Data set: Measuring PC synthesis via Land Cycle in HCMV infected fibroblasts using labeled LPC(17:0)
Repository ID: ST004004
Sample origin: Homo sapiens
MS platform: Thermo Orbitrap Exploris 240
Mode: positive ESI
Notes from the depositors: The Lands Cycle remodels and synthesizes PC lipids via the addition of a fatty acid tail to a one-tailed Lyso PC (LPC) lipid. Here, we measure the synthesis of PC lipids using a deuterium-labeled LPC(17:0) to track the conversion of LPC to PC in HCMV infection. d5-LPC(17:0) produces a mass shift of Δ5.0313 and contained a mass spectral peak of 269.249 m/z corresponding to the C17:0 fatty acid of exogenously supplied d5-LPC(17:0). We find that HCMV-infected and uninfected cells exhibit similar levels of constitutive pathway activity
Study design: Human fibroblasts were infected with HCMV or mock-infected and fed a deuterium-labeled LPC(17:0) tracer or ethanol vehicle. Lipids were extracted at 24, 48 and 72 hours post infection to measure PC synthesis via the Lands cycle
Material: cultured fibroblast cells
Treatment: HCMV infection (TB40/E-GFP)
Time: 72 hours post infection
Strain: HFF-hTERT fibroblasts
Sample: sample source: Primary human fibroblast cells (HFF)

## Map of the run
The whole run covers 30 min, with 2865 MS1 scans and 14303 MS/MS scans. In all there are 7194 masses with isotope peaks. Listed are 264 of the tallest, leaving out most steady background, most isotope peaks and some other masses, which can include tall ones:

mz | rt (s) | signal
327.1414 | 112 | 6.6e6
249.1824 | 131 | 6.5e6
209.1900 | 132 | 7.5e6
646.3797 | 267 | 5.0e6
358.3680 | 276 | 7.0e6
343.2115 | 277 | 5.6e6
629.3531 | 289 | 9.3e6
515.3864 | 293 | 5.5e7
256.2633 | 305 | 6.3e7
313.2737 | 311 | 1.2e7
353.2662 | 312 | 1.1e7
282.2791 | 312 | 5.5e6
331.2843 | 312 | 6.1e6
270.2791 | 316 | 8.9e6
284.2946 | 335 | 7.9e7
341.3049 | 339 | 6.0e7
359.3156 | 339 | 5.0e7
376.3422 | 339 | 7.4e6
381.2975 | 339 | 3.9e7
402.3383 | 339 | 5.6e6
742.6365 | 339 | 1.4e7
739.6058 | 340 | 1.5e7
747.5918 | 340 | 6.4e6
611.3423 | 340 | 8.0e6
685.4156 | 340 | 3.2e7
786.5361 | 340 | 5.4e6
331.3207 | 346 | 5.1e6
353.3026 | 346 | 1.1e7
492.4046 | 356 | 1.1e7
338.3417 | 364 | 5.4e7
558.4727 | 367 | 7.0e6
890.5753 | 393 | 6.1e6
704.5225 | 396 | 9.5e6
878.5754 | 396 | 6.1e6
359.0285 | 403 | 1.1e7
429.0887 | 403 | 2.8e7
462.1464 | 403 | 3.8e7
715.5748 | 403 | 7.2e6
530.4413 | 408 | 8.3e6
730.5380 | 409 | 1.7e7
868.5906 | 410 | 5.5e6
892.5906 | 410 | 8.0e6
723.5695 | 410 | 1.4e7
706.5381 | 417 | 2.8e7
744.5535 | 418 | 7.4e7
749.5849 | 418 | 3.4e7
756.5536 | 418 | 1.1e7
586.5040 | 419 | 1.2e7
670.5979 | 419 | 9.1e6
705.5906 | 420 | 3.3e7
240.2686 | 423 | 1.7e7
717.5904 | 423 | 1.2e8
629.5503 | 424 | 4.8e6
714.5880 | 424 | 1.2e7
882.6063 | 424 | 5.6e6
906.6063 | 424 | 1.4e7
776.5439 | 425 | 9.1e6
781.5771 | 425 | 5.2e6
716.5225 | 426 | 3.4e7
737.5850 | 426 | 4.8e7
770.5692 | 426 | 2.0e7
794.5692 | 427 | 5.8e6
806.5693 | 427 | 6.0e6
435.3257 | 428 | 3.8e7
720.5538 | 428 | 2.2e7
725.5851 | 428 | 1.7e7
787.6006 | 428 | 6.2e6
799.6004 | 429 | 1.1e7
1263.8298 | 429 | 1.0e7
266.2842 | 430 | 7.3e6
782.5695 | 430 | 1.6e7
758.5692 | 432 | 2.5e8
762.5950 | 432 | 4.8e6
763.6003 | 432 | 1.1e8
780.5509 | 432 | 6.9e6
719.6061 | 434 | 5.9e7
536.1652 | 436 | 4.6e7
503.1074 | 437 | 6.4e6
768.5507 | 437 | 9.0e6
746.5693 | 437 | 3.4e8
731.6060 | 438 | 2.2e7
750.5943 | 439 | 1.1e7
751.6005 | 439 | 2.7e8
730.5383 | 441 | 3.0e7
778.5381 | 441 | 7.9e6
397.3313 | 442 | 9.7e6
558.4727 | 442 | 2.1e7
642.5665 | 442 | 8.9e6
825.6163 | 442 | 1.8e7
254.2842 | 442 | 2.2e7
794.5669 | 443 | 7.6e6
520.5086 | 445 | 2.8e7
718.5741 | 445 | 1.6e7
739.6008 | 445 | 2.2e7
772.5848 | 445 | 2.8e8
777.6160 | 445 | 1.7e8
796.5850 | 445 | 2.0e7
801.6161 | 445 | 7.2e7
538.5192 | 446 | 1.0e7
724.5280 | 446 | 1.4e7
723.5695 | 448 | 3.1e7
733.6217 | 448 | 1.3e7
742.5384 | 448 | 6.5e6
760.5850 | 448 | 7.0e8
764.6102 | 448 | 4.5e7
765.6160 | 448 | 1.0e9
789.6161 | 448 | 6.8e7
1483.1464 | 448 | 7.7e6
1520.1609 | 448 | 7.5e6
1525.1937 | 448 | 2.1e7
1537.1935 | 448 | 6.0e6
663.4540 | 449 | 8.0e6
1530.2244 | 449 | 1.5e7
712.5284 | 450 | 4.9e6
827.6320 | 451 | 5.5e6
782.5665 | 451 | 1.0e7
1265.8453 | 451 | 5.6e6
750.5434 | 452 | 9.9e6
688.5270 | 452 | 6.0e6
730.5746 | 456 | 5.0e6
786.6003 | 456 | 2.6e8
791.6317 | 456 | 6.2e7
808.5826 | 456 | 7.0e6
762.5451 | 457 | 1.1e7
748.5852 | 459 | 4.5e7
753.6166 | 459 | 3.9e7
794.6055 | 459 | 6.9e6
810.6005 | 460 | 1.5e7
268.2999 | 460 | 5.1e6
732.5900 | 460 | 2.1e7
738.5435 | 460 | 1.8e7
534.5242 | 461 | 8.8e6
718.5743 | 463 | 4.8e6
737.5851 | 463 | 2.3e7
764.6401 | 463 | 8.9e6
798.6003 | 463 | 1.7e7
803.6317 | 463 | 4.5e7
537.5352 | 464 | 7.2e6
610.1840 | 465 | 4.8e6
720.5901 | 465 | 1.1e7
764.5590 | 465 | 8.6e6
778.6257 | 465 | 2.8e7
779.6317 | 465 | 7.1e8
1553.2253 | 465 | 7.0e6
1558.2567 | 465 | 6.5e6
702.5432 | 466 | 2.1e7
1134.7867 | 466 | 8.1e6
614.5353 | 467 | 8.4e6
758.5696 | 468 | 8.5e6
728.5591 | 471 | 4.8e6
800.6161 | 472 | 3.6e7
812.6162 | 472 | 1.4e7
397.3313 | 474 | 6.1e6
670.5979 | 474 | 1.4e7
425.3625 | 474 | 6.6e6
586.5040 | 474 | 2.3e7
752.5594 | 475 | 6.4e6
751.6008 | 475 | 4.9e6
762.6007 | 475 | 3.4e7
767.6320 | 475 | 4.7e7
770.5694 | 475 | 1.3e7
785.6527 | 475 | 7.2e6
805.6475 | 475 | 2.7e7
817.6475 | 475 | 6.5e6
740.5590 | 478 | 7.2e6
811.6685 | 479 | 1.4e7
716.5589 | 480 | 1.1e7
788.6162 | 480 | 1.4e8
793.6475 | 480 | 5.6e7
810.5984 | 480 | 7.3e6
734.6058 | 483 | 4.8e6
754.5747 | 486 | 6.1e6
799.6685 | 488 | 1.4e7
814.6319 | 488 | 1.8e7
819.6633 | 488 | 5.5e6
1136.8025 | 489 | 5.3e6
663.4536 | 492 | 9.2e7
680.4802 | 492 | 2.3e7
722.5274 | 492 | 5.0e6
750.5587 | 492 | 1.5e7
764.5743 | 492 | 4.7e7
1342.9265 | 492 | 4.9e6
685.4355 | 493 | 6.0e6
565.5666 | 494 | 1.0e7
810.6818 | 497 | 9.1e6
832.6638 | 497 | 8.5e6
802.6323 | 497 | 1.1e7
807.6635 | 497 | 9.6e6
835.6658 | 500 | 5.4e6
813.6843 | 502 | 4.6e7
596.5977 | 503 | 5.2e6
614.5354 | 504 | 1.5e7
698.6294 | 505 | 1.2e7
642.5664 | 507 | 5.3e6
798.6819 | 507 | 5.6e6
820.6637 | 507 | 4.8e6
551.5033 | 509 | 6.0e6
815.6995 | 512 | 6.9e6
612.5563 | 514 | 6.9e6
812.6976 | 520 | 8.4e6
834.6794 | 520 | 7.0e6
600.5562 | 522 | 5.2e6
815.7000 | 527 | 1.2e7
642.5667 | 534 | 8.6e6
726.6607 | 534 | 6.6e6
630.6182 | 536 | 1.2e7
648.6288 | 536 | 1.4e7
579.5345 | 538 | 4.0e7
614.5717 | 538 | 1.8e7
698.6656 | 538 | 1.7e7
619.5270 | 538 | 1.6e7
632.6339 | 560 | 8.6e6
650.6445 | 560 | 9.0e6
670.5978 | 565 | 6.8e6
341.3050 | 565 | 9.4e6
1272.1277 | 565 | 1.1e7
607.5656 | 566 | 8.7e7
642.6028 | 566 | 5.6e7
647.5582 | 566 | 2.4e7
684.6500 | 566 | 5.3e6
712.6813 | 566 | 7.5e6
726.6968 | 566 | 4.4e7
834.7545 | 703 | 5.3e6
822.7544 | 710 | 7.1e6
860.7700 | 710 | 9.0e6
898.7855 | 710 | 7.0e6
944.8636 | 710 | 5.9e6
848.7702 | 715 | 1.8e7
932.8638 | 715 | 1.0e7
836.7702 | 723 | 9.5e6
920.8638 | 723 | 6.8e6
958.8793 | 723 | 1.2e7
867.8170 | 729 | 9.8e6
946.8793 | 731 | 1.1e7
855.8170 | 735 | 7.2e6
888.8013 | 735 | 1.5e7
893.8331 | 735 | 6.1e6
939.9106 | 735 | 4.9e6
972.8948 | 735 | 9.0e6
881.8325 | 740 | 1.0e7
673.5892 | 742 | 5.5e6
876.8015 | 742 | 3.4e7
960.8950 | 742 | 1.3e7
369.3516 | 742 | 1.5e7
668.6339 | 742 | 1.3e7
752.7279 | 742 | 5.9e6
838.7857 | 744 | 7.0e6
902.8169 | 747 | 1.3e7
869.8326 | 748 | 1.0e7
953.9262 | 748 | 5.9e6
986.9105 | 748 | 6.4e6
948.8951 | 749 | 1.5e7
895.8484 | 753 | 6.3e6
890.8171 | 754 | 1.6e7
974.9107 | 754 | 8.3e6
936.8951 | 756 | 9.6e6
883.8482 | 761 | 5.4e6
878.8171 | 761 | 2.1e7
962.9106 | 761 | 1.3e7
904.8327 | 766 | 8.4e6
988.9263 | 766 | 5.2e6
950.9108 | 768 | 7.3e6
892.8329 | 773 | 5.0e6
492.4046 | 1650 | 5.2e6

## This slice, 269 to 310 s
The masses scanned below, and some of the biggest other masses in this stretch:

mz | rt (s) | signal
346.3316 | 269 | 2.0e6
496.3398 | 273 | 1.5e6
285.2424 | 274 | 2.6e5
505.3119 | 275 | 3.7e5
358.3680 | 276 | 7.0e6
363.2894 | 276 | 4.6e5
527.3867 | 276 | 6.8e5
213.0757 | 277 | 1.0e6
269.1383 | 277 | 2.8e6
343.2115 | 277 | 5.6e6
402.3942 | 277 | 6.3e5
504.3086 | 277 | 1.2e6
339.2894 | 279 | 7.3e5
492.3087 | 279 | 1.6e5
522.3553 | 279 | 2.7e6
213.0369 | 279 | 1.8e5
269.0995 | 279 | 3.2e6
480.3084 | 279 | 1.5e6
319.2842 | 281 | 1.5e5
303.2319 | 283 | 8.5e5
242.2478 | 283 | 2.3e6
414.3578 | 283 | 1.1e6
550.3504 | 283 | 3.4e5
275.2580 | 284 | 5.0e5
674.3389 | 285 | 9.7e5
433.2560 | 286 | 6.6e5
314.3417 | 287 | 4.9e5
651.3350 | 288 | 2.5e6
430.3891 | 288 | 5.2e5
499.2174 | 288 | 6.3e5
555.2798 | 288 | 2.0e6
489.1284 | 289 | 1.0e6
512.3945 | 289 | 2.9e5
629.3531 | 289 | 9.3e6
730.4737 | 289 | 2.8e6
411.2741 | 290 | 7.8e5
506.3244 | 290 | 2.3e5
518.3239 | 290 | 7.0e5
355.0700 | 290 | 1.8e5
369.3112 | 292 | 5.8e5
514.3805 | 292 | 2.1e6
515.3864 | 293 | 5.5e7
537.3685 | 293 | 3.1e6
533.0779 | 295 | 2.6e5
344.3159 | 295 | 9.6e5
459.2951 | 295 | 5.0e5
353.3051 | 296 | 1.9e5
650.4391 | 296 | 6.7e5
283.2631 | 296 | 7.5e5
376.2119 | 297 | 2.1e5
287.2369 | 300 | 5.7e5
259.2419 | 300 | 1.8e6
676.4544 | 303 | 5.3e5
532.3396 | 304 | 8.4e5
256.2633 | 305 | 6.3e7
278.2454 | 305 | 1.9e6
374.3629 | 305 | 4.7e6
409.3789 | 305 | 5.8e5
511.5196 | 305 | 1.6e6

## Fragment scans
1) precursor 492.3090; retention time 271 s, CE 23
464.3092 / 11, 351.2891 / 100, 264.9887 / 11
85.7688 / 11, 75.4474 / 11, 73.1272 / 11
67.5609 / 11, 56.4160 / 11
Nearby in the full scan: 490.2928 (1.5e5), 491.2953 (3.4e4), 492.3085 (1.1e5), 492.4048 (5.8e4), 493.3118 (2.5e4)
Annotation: Tentative composition C24H47NO7P+. Likely class: Glycerophospholipids.
Peaks: m/z 351.2891 C22H39O3+

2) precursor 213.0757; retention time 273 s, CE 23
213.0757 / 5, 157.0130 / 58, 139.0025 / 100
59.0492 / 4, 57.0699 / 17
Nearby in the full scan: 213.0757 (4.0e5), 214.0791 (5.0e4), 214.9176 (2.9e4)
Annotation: Likely formula C10H12O5 ([M+H]+, ion C10H13O5+). Likely class: Furans.
Structure candidates for C10H12O5 [M+H]+, most likely first: 2-butoxycarbonylfuran-3-carboxylic acid, CCCCOC(=O)c1occc1C(=O)O, p=0.09; 3-butoxycarbonylfuran-2-carboxylic acid, CCCCOC(=O)c1ccoc1C(=O)O, p=0.03; not listed, p=0.88
Peaks: m/z 213.0757 C10H13O5+ (precursor); m/z 157.0130 C6H5O5+ (loss of C4H8); m/z 57.0699 C4H9+

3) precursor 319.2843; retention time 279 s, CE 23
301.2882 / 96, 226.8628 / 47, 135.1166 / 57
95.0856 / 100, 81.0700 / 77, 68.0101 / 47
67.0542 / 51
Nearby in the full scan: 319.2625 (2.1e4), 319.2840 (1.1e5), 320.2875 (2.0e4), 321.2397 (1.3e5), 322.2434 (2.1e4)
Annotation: Tentative composition C18H39O4+.
Structure candidates for C18H38O4 [M+H]+, most likely first: octadecane-1,2,3,4-tetrol, CCCCCCCCCCCCCCC(O)C(O)C(O)CO, p=0.13; 13-methoxy-3,3,12,12-tetramethyltridecane-1,6,9-triol, COCC(C)(C)CCC(O)CCC(O)CCC(C)(C)CCO, p=0.03; not listed, p=0.84
Peaks: m/z 135.1166 C10H15+; m/z 95.0856 C7H11+; m/z 81.0700 C6H9+; m/z 67.0542 C5H7+

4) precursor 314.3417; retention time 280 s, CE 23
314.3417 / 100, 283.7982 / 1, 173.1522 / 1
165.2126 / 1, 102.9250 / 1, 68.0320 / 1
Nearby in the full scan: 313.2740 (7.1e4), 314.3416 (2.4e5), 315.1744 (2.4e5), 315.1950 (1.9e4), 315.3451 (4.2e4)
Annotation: The ion is C20H44NO+. A better scan would help confirm this.

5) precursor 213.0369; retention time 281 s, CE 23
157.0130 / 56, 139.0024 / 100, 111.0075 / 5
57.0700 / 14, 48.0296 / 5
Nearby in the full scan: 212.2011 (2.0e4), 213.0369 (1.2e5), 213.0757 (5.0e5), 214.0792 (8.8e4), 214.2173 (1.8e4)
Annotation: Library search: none. Formula candidates: C7H10NaO6+, score 0.36. The spectrum may be mixed.

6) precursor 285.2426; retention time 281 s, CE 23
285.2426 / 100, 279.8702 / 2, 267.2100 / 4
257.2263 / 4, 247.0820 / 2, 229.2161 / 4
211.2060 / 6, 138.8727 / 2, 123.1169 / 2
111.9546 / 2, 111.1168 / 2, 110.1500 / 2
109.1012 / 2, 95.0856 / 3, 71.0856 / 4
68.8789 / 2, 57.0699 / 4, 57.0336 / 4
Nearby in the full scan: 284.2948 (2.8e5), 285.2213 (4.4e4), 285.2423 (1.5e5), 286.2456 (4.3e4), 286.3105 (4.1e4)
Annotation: Tentative composition C17H33O3+.
Peaks: m/z 285.2426 C17H33O3+ (precursor); m/z 229.2161 C14H29O2+ (loss of C3H4O); m/z 211.2060 C14H27O+ (loss of C3H6O2); m/z 123.1169 C9H15+; m/z 111.1168 C8H15+; m/z 109.1012 C8H13+; m/z 95.0856 C7H11+; m/z 71.0856 C5H11+; m/z 57.0699 C4H9+; m/z 57.0336 C3H5O+

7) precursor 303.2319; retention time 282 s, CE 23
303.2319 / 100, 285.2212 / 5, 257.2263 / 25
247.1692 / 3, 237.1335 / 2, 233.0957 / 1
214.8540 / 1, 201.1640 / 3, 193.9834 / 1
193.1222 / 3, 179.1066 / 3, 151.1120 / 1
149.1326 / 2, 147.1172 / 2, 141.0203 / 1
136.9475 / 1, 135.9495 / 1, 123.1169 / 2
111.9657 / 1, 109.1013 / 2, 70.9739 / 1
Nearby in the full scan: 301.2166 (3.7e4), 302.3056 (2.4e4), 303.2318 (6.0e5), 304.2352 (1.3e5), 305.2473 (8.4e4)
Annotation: The ion is C20H31O2+.
Structure candidates for C20H30O2 [M+H]+, most likely first: (5xi,9xi,13alpha)-Pimara-7,15-dien-18-oic acid, C=CC1(C)CCC2C(=CCC3C(C)(C(=O)O)CCCC23C)C1, p=0.23; C=CC1(C)CCCC2=C1CCC1C(C)(C(=O)O)CCCC21C, p=0.05; not listed, p=0.72
Peaks: m/z 303.2319 C20H31O2+ (precursor); m/z 285.2212 C20H29O+ (loss of H2O); m/z 257.2263 C19H29+ (loss of CH2O2); m/z 247.1692 C16H23O2+ (loss of C4H8); m/z 201.1640 C15H21+; m/z 193.1222 C12H17O2+; m/z 179.1066 C11H15O2+; m/z 151.1120 C10H15O+; m/z 149.1326 C11H17+; m/z 147.1172 C11H15+; m/z 123.1169 C9H15+; m/z 109.1013 C8H13+

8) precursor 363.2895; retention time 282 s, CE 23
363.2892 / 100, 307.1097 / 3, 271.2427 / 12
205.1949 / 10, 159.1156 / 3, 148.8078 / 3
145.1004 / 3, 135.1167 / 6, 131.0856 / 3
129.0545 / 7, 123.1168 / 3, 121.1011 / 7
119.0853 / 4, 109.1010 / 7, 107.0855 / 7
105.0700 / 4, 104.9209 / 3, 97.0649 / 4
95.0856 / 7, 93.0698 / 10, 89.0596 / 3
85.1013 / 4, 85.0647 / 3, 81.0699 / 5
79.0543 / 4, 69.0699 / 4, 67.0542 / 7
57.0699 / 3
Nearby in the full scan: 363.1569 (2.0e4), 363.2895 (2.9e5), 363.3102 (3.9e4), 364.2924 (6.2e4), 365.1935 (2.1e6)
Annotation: Tentative composition C23H39O3+.
Peaks: m/z 363.2892 C23H39O3+ (precursor); m/z 271.2427 C20H31+ (loss of C3H8O3); m/z 205.1949 C15H25+; m/z 145.1004 C11H13+; m/z 135.1167 C10H15+; m/z 131.0856 C10H11+; m/z 129.0545 C6H9O3+; m/z 123.1168 C9H15+; m/z 121.1011 C9H13+; m/z 119.0853 C9H11+; m/z 109.1010 C8H13+; m/z 107.0855 C8H11+; m/z 105.0700 C8H9+; m/z 97.0649 C6H9O+; m/z 95.0856 C7H11+; m/z 93.0698 C7H9+; m/z 85.1013 C6H13+; m/z 85.0647 C5H9O+; m/z 81.0699 C6H9+; m/z 79.0543 C6H7+; m/z 69.0699 C5H9+; m/z 67.0542 C5H7+; m/z 57.0699 C4H9+

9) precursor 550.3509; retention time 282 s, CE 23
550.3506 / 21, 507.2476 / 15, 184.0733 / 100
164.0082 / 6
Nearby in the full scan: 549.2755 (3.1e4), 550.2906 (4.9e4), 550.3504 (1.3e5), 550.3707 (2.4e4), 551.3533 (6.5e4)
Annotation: Tentative composition C27H53NO8P+. Likely class: Glycerophospholipids.
Peaks: m/z 550.3506 C27H53NO8P+ (precursor); m/z 184.0733 C5H15NO4P+

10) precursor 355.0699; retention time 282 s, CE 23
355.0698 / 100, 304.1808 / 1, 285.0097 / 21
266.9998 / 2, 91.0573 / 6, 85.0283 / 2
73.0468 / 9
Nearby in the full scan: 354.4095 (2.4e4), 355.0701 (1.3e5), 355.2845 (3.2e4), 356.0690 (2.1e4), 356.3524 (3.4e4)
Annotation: Likely siloxane background ion.

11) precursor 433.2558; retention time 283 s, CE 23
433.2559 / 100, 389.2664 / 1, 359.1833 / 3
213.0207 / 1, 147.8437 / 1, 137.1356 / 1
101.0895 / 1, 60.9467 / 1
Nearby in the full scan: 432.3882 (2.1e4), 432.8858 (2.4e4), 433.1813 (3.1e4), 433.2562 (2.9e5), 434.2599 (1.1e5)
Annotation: Tentative composition C23H38NaO6+.
Structure candidates for C23H38O6 [M+Na]+, most likely first: C=C1C(=O)OC2C1C(OCC(C)C)C(=O)C(C)CCCC(C)(O)C2OCC(C)C, p=0.13; not listed, p=0.87
Peaks: m/z 433.2559 C23H38NaO6+ (precursor); m/z 389.2664 C22H38NaO4+ (loss of CO2); m/z 359.1833 C19H28NaO5+ (loss of C4H10O)

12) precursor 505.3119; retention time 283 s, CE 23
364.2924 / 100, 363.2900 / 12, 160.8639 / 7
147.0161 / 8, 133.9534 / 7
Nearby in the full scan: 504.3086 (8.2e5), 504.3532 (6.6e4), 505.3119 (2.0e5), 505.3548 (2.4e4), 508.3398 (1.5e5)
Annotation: Tentative composition C25H47NO7P+. What was isolated is the M+1 isotope of that ion.

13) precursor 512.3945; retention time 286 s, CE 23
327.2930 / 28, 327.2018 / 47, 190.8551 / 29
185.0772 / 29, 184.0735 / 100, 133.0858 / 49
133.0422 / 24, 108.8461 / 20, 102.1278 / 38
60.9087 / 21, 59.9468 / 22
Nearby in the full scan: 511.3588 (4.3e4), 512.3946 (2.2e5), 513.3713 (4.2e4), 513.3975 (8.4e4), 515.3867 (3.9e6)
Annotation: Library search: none. Formula: undetermined.

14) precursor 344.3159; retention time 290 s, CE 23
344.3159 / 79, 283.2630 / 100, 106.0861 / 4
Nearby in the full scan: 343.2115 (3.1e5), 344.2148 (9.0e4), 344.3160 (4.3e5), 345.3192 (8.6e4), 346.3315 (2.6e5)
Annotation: The ion is C20H42NO3+. Likely class: Fatty Acyls.
Peaks: m/z 344.3159 C20H42NO3+ (precursor); m/z 283.2630 C18H35O2+ (loss of C2H7NO)

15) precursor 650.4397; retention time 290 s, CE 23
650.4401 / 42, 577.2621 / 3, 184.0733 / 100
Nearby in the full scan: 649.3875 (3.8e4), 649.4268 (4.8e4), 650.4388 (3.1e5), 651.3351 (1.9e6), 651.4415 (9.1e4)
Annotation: The ion is C33H65NO9P+. Likely class: Glycerophospholipids.
Peaks: m/z 650.4401 C33H65NO9P+ (precursor); m/z 184.0733 C5H15NO4P+

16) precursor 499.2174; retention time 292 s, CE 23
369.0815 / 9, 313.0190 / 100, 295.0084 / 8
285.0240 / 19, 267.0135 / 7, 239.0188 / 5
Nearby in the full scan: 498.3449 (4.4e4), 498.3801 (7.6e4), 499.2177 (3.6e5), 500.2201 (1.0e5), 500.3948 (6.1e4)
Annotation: Precursor ion composition C24H35O11+; no structure assigned.
Peaks: m/z 369.0815 C16H17O10+; m/z 313.0190 C12H9O10+; m/z 285.0240 C11H9O9+; m/z 267.0135 C11H7O8+; m/z 239.0188 C10H7O7+

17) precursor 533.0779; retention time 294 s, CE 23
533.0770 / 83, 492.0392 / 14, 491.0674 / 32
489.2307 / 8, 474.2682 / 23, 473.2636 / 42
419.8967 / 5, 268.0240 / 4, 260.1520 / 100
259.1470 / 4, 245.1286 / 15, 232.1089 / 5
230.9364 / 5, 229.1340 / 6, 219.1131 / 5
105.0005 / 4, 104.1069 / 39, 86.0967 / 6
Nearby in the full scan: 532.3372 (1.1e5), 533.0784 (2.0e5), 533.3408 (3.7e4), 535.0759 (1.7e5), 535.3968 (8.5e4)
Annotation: Likely formula C21H21BrN6O6 ([M+H]+, ion C21H22BrN6O6+). Likely class: Benzene and substituted derivatives.
Structure candidates for C21H21BrN6O6 [M+H]+, most likely first: C=CCN(CC=C)c1cc(NC(C)=O)c(N=Nc2c(Br)cc([N+](=O)[O-])cc2[N+](=O)[O-])cc1OC, p=0.50; not listed, p=0.50
Peaks: m/z 533.0770 C21H22BrN6O6+ (precursor); m/z 492.0392 C18H17BrN6O6+•; m/z 491.0674 C19H20BrN6O5+ (loss of C2H2O); m/z 260.1520 C15H20N2O2+•; m/z 245.1286 C14H17N2O2+; m/z 232.1089 C12H14N3O2+; m/z 229.1340 C14H17N2O+; m/z 219.1131 C12H15N2O2+; m/z 104.1069 C5H14NO+; m/z 86.0967 C5H12N+

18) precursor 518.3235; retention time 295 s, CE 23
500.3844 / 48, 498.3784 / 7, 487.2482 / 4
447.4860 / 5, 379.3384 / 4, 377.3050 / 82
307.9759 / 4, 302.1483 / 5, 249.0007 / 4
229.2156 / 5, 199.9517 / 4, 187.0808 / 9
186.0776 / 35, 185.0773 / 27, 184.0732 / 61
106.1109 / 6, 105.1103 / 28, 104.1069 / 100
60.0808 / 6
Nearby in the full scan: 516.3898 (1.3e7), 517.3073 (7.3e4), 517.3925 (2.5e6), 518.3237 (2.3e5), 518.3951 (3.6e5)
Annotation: The ion is C26H49NO7P+. Likely class: Glycerophospholipids.
Peaks: m/z 377.3050 C24H41O3+; m/z 229.2156 C14H29O2+; m/z 184.0732 C5H15NO4P+; m/z 104.1069 C5H14NO+; m/z 60.0808 C3H10N+

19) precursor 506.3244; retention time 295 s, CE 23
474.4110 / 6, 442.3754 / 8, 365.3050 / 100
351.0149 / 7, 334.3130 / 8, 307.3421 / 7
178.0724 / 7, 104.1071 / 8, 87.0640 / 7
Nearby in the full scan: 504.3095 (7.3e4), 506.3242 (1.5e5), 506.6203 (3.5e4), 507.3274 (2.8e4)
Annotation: LPE 20:2, C25H48NO7P, [M+H]+; lysophosphatidylethanolamine by its class-specific fragments.
Peaks: m/z 365.3050 C23H41O3+

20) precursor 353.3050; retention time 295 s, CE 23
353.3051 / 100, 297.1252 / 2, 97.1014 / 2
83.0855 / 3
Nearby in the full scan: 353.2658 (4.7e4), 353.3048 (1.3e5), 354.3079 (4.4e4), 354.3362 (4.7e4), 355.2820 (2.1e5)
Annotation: Tentative composition C22H41O3+.
Structure candidates, most likely first: CCCCCC1CCC(C2CCC(C)(OC(=O)OCCC)CC2)CC1 as [M+H]+, p=0.07; Docosanedioate, O=C(O)CCCCCCCCCCCCCCCCCCCCC(=O)O as [M+H-H2O]+, p=0.03; not listed, p=0.90
Peaks: m/z 353.3051 C22H41O3+ (precursor); m/z 97.1014 C7H13+; m/z 83.0855 C6H11+

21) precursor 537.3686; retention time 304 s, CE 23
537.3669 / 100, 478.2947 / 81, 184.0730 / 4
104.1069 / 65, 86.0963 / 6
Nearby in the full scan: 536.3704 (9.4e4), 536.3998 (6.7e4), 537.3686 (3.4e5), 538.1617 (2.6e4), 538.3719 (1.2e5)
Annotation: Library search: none. Formula: undetermined. Mass differences fit C3H9N to 478.2947.

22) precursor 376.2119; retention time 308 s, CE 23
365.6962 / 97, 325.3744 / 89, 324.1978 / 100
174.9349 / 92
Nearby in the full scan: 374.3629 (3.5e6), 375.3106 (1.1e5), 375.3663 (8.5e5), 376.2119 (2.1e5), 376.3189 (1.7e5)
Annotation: Tentative composition C21H30NO5+. A better scan would help confirm this. The spectrum may be mixed.

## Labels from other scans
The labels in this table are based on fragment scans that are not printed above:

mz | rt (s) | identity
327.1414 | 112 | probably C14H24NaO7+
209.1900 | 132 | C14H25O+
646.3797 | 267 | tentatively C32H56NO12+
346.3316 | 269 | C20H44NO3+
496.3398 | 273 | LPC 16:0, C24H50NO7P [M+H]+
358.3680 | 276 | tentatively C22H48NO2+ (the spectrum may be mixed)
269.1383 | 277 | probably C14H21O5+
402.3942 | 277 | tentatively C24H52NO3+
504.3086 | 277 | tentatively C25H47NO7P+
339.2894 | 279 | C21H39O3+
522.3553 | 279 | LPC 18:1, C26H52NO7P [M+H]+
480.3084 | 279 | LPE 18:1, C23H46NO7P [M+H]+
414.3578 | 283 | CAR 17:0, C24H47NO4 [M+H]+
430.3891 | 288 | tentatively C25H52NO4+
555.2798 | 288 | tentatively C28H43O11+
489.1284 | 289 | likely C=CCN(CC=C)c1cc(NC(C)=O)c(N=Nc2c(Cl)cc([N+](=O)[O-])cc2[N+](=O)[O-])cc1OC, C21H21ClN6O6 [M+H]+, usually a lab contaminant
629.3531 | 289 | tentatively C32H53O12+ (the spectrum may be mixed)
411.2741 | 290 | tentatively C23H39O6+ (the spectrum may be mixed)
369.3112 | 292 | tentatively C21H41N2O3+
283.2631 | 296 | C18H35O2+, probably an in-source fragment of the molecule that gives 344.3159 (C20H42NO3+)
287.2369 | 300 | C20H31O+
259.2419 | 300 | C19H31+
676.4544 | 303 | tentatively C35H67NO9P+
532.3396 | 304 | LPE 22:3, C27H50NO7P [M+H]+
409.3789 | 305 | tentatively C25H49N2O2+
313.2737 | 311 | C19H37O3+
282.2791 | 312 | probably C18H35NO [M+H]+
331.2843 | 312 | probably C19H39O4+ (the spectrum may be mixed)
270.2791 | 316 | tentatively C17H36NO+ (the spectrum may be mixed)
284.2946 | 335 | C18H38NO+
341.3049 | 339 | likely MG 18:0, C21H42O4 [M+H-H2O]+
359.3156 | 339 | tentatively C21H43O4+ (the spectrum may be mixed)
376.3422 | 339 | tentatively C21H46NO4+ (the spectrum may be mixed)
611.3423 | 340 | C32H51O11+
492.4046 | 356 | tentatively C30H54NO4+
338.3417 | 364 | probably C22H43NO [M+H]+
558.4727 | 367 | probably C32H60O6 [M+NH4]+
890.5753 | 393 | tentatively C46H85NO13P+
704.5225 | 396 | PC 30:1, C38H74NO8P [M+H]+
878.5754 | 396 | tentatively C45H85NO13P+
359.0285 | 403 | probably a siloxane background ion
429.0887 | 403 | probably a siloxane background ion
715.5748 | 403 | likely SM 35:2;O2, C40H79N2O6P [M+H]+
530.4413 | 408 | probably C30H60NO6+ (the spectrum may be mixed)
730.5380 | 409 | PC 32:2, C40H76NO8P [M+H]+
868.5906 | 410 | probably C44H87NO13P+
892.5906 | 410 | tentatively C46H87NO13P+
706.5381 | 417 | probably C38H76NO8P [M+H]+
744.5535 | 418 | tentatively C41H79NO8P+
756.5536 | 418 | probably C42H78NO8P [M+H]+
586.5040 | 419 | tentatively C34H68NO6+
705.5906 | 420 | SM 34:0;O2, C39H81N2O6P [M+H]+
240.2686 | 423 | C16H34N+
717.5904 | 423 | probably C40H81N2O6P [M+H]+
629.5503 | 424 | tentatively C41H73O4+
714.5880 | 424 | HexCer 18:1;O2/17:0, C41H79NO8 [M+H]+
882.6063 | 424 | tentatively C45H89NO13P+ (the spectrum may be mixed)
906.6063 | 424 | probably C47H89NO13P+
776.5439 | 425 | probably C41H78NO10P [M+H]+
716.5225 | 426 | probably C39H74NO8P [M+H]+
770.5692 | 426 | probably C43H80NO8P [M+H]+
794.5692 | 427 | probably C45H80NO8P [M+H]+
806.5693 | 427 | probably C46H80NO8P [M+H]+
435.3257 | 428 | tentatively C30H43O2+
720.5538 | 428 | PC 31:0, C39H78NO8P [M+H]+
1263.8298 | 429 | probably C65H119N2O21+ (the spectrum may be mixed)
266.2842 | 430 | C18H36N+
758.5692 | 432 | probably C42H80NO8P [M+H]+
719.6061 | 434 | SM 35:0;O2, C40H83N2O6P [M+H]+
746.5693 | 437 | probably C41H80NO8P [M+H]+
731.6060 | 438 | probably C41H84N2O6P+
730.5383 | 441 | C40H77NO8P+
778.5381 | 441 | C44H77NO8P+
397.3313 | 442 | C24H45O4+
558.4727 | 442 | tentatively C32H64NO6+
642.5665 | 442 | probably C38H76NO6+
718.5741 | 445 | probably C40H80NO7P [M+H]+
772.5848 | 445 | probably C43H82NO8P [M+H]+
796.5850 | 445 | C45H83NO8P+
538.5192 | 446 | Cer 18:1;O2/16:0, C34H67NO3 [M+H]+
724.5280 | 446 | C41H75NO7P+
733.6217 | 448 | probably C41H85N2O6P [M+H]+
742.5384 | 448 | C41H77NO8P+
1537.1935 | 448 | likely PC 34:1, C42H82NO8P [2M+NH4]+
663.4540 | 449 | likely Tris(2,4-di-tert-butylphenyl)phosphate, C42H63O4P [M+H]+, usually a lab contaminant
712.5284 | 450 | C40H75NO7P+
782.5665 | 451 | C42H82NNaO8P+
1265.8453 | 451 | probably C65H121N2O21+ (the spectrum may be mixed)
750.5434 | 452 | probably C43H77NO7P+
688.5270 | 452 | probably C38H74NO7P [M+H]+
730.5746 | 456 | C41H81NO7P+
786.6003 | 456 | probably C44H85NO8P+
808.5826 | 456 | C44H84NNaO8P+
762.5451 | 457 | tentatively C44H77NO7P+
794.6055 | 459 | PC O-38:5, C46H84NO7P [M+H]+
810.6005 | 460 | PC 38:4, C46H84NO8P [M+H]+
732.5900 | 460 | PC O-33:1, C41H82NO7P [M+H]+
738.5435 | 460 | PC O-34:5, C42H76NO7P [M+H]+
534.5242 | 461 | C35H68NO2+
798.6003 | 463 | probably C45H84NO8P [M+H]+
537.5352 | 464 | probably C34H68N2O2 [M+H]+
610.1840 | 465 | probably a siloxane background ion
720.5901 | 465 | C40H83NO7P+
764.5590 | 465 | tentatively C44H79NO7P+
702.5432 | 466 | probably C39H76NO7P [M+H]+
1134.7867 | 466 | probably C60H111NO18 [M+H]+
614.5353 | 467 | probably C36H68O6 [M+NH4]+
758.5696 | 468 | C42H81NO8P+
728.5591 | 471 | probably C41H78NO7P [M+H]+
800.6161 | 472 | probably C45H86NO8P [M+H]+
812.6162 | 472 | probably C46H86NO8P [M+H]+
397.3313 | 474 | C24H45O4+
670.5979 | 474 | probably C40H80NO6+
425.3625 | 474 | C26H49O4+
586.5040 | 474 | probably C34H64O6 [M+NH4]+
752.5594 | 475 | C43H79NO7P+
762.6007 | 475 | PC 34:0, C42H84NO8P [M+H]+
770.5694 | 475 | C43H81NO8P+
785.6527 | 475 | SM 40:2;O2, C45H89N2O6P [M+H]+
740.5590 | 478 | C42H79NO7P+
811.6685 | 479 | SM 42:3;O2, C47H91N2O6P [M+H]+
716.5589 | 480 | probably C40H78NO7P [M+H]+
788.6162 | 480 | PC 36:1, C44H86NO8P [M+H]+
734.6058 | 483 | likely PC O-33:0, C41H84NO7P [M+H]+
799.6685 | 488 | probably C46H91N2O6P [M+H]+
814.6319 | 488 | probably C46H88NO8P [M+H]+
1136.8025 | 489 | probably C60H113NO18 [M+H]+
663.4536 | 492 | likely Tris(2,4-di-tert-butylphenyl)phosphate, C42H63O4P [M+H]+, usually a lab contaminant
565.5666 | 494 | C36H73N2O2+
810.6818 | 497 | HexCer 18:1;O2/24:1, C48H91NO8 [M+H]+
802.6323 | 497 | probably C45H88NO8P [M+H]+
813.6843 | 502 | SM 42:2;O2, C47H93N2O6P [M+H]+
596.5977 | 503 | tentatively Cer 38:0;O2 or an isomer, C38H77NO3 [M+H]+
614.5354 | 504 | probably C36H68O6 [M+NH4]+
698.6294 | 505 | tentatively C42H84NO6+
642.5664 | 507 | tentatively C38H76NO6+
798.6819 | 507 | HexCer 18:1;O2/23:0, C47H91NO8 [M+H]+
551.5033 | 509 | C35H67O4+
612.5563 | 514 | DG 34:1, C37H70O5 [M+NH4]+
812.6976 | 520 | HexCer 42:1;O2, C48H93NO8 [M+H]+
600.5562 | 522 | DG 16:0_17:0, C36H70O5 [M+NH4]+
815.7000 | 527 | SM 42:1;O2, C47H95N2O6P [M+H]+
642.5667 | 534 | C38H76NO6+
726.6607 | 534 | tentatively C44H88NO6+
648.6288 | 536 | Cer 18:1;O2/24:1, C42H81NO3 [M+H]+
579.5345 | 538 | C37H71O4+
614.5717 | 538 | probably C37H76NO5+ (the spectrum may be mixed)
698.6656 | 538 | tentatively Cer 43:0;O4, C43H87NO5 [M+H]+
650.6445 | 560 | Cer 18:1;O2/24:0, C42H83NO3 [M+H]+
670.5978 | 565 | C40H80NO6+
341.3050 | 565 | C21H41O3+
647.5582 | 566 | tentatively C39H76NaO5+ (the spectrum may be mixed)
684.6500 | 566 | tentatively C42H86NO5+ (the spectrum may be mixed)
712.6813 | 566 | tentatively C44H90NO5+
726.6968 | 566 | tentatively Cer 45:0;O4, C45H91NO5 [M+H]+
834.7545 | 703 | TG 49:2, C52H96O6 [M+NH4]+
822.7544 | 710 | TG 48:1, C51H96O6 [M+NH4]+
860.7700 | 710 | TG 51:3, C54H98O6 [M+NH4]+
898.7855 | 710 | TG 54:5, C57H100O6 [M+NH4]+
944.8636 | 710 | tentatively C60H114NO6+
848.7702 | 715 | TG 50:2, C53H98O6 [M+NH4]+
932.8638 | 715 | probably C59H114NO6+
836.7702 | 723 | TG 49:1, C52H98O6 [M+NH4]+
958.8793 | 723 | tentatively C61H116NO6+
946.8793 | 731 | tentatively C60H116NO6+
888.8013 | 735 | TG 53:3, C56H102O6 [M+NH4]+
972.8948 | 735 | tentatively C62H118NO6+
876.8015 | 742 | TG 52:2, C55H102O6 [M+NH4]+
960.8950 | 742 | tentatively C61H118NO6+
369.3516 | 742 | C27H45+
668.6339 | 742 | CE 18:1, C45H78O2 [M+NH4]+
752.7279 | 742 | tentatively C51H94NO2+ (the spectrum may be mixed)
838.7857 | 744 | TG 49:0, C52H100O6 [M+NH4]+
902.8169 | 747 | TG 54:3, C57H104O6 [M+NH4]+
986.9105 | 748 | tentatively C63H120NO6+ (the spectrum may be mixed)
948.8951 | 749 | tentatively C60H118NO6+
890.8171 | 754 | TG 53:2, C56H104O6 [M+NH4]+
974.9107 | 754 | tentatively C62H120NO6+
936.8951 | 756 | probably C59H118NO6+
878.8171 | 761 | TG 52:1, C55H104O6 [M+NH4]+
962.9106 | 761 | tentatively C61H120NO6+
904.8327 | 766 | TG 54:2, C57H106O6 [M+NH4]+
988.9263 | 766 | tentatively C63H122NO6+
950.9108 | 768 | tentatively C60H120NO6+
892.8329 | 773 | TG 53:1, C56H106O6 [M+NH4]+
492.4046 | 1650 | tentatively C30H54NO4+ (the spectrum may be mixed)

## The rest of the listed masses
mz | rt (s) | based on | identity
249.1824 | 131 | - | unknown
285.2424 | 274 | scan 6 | tentatively C17H33O3+
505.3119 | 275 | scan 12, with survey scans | probably an isotope peak of 504.3086
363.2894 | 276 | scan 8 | tentatively C23H39O3+
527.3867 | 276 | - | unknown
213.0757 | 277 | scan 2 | probably C10H12O5 [M+H]+
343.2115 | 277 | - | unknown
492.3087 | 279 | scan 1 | tentatively C24H47NO7P+
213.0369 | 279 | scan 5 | unknown
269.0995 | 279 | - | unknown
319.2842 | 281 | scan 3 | tentatively C18H39O4+
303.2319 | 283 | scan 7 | C20H31O2+
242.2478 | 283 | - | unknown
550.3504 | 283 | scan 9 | tentatively C27H53NO8P+
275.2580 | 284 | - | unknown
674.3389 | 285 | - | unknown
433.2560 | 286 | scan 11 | tentatively C23H38NaO6+
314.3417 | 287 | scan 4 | probably C20H44NO+
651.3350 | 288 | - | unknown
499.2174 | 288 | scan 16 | C24H35O11+
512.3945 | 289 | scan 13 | unknown
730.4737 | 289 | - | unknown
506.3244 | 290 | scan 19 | LPE 20:2, C25H48NO7P [M+H]+
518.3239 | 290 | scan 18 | C26H49NO7P+
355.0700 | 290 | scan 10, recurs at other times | probably a siloxane background ion (perhaps background, or a peak's tail)
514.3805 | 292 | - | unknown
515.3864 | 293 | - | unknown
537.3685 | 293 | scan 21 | unknown
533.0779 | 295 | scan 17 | probably C21H21BrN6O6 [M+H]+
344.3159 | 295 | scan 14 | C20H42NO3+
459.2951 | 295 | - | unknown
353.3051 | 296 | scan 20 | tentatively C22H41O3+
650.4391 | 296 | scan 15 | C33H65NO9P+
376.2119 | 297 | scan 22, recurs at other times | tentatively C21H30NO5+ (the spectrum may be mixed) (perhaps background, or a peak's tail)
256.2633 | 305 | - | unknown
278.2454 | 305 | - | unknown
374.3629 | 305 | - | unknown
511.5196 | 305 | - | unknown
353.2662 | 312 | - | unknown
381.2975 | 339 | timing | probably [M+Na]+ of the molecule that gives 359.3156 (tentatively C21H42O4)
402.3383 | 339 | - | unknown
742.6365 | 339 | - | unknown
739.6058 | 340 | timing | probably [2M+Na]+ of the molecule that gives 341.3049 (likely MG 18:0)
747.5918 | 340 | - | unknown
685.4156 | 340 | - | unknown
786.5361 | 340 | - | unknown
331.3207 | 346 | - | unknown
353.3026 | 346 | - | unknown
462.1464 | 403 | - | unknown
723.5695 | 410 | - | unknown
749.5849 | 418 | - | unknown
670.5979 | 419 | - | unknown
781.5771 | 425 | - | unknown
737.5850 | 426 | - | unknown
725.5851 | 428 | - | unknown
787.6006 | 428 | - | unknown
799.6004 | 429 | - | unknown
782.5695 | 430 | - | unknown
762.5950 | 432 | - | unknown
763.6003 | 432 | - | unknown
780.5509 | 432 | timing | probably [M+Na]+ of the molecule that gives 758.5692 (C42H80NO8P)
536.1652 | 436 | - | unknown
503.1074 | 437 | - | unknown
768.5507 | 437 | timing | probably [M+Na]+ of the molecule that gives 746.5693 (C41H80NO8P)
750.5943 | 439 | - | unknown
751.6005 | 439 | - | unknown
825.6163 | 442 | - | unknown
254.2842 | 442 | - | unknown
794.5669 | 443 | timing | probably [M+Na]+ of the molecule that gives 772.5848 (C43H82NO8P)
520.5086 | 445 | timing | probably [M+H-H2O]+ of the molecule that gives 538.5192 (Cer 18:1;O2/16:0)
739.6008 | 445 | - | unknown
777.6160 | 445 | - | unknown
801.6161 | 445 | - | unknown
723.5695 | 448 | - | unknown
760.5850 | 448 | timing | probably [M+H]+ of the molecule that gives 1537.1935 (likely PC 34:1)
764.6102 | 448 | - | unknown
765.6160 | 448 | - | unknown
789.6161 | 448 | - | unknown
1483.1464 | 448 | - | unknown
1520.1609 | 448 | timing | probably [2M+H]+ of the molecule that gives 1537.1935 (likely PC 34:1)
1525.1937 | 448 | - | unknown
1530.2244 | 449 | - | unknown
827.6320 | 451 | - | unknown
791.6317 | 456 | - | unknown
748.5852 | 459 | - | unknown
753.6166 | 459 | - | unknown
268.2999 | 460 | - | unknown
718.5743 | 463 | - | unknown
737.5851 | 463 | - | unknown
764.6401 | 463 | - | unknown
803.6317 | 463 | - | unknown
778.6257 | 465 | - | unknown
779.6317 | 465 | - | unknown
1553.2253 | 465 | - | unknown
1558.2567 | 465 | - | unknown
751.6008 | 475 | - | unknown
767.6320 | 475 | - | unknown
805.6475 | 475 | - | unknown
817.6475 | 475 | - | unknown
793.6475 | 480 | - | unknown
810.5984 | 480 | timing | probably [M+Na]+ of the molecule that gives 788.6162 (PC 36:1)
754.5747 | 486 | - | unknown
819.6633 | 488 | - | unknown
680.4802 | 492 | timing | probably [M+NH4]+ of the molecule that gives 663.4536 (likely Tris(2,4-di-tert-butylphenyl)phosphate), usually a lab contaminant
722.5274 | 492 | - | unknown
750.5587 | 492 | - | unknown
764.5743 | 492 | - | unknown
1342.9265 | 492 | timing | probably [2M+NH4]+ of the molecule that gives 663.4536 (likely Tris(2,4-di-tert-butylphenyl)phosphate), usually a lab contaminant
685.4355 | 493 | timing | probably [M+Na]+ of the molecule that gives 663.4536 (likely Tris(2,4-di-tert-butylphenyl)phosphate), usually a lab contaminant
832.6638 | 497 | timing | probably [M+Na]+ of the molecule that gives 810.6818 (HexCer 18:1;O2/24:1)
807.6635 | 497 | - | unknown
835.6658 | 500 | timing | probably [M+Na]+ of the molecule that gives 813.6843 (SM 42:2;O2)
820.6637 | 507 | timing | probably [M+Na]+ of the molecule that gives 798.6819 (HexCer 18:1;O2/23:0)
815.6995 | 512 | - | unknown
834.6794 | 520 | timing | probably [M+Na]+ of the molecule that gives 812.6976 (HexCer 42:1;O2)
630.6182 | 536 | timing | probably [M+H-H2O]+ of the molecule that gives 648.6288 (Cer 18:1;O2/24:1)
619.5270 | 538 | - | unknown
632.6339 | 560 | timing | probably [M+H-H2O]+ of the molecule that gives 650.6445 (Cer 18:1;O2/24:0)
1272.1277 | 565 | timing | probably [2M+Na]+ of the molecule that gives 647.5582 (tentatively C39H76O5)
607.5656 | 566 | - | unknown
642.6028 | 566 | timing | probably [M+NH4]+ of the molecule that gives 647.5582 (tentatively C39H76O5)
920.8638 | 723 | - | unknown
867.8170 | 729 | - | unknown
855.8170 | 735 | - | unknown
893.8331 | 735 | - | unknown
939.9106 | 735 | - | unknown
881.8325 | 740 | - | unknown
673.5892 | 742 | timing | probably [M+Na]+ of the molecule that gives 668.6339 (CE 18:1)
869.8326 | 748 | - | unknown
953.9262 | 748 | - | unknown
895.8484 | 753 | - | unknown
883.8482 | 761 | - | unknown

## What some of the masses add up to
- At 339 s, 2 masses probably come from one molecule, likely MG 18:0 (C21H42O4): 341.3049 [M+H-H2O]+ and 739.6058 [2M+Na]+.
- At 339 s, 2 masses probably come from one molecule, C21H42O4: 359.3156 [M+H]+ and 381.2975 [M+Na]+.
- At 432 s, 2 masses probably come from one molecule, C42H80NO8P: 758.5692 [M+H]+ and 780.5509 [M+Na]+.
- At 437 s, 2 masses probably come from one molecule, C41H80NO8P: 746.5693 [M+H]+ and 768.5507 [M+Na]+.
- At 445 s, 2 masses probably come from one molecule, C43H82NO8P: 772.5848 [M+H]+ and 794.5669 [M+Na]+.
- At 446 s, 2 masses probably come from one molecule, Cer 18:1;O2/16:0 (C34H67NO3): 538.5192 [M+H]+ and 520.5086 [M+H-H2O]+.
- At 448 s, 3 masses probably come from one molecule, likely PC 34:1 (C42H82NO8P): 1537.1935 [2M+NH4]+, 760.5850 [M+H]+ and 1520.1609 [2M+H]+.
- At 480 s, 2 masses probably come from one molecule, PC 36:1 (C44H86NO8P): 788.6162 [M+H]+ and 810.5984 [M+Na]+.
- At 492 s, 4 masses probably come from one molecule, likely Tris(2,4-di-tert-butylphenyl)phosphate (C42H63O4P), usually a lab contaminant: 663.4536 [M+H]+, 685.4355 [M+Na]+, 680.4802 [M+NH4]+ and 1342.9265 [2M+NH4]+.
- At 497 s, 2 masses probably come from one molecule, HexCer 18:1;O2/24:1 (C48H91NO8): 810.6818 [M+H]+ and 832.6638 [M+Na]+.
- At 502 s, 2 masses probably come from one molecule, SM 42:2;O2 (C47H93N2O6P): 813.6843 [M+H]+ and 835.6658 [M+Na]+.
- At 507 s, 2 masses probably come from one molecule, HexCer 18:1;O2/23:0 (C47H91NO8): 798.6819 [M+H]+ and 820.6637 [M+Na]+.
- At 520 s, 2 masses probably come from one molecule, HexCer 42:1;O2 (C48H93NO8): 812.6976 [M+H]+ and 834.6794 [M+Na]+.
- At 536 s, 2 masses probably come from one molecule, Cer 18:1;O2/24:1 (C42H81NO3): 648.6288 [M+H]+ and 630.6182 [M+H-H2O]+.
- At 560 s, 2 masses probably come from one molecule, Cer 18:1;O2/24:0 (C42H83NO3): 650.6445 [M+H]+ and 632.6339 [M+H-H2O]+.
- At 566 s, 3 masses probably come from one molecule, C39H76O5: 647.5582 [M+Na]+, 642.6028 [M+NH4]+ and 1272.1277 [2M+Na]+.
- At 742 s, 2 masses probably come from one molecule, CE 18:1 (C45H78O2): 668.6339 [M+NH4]+ and 673.5892 [M+Na]+.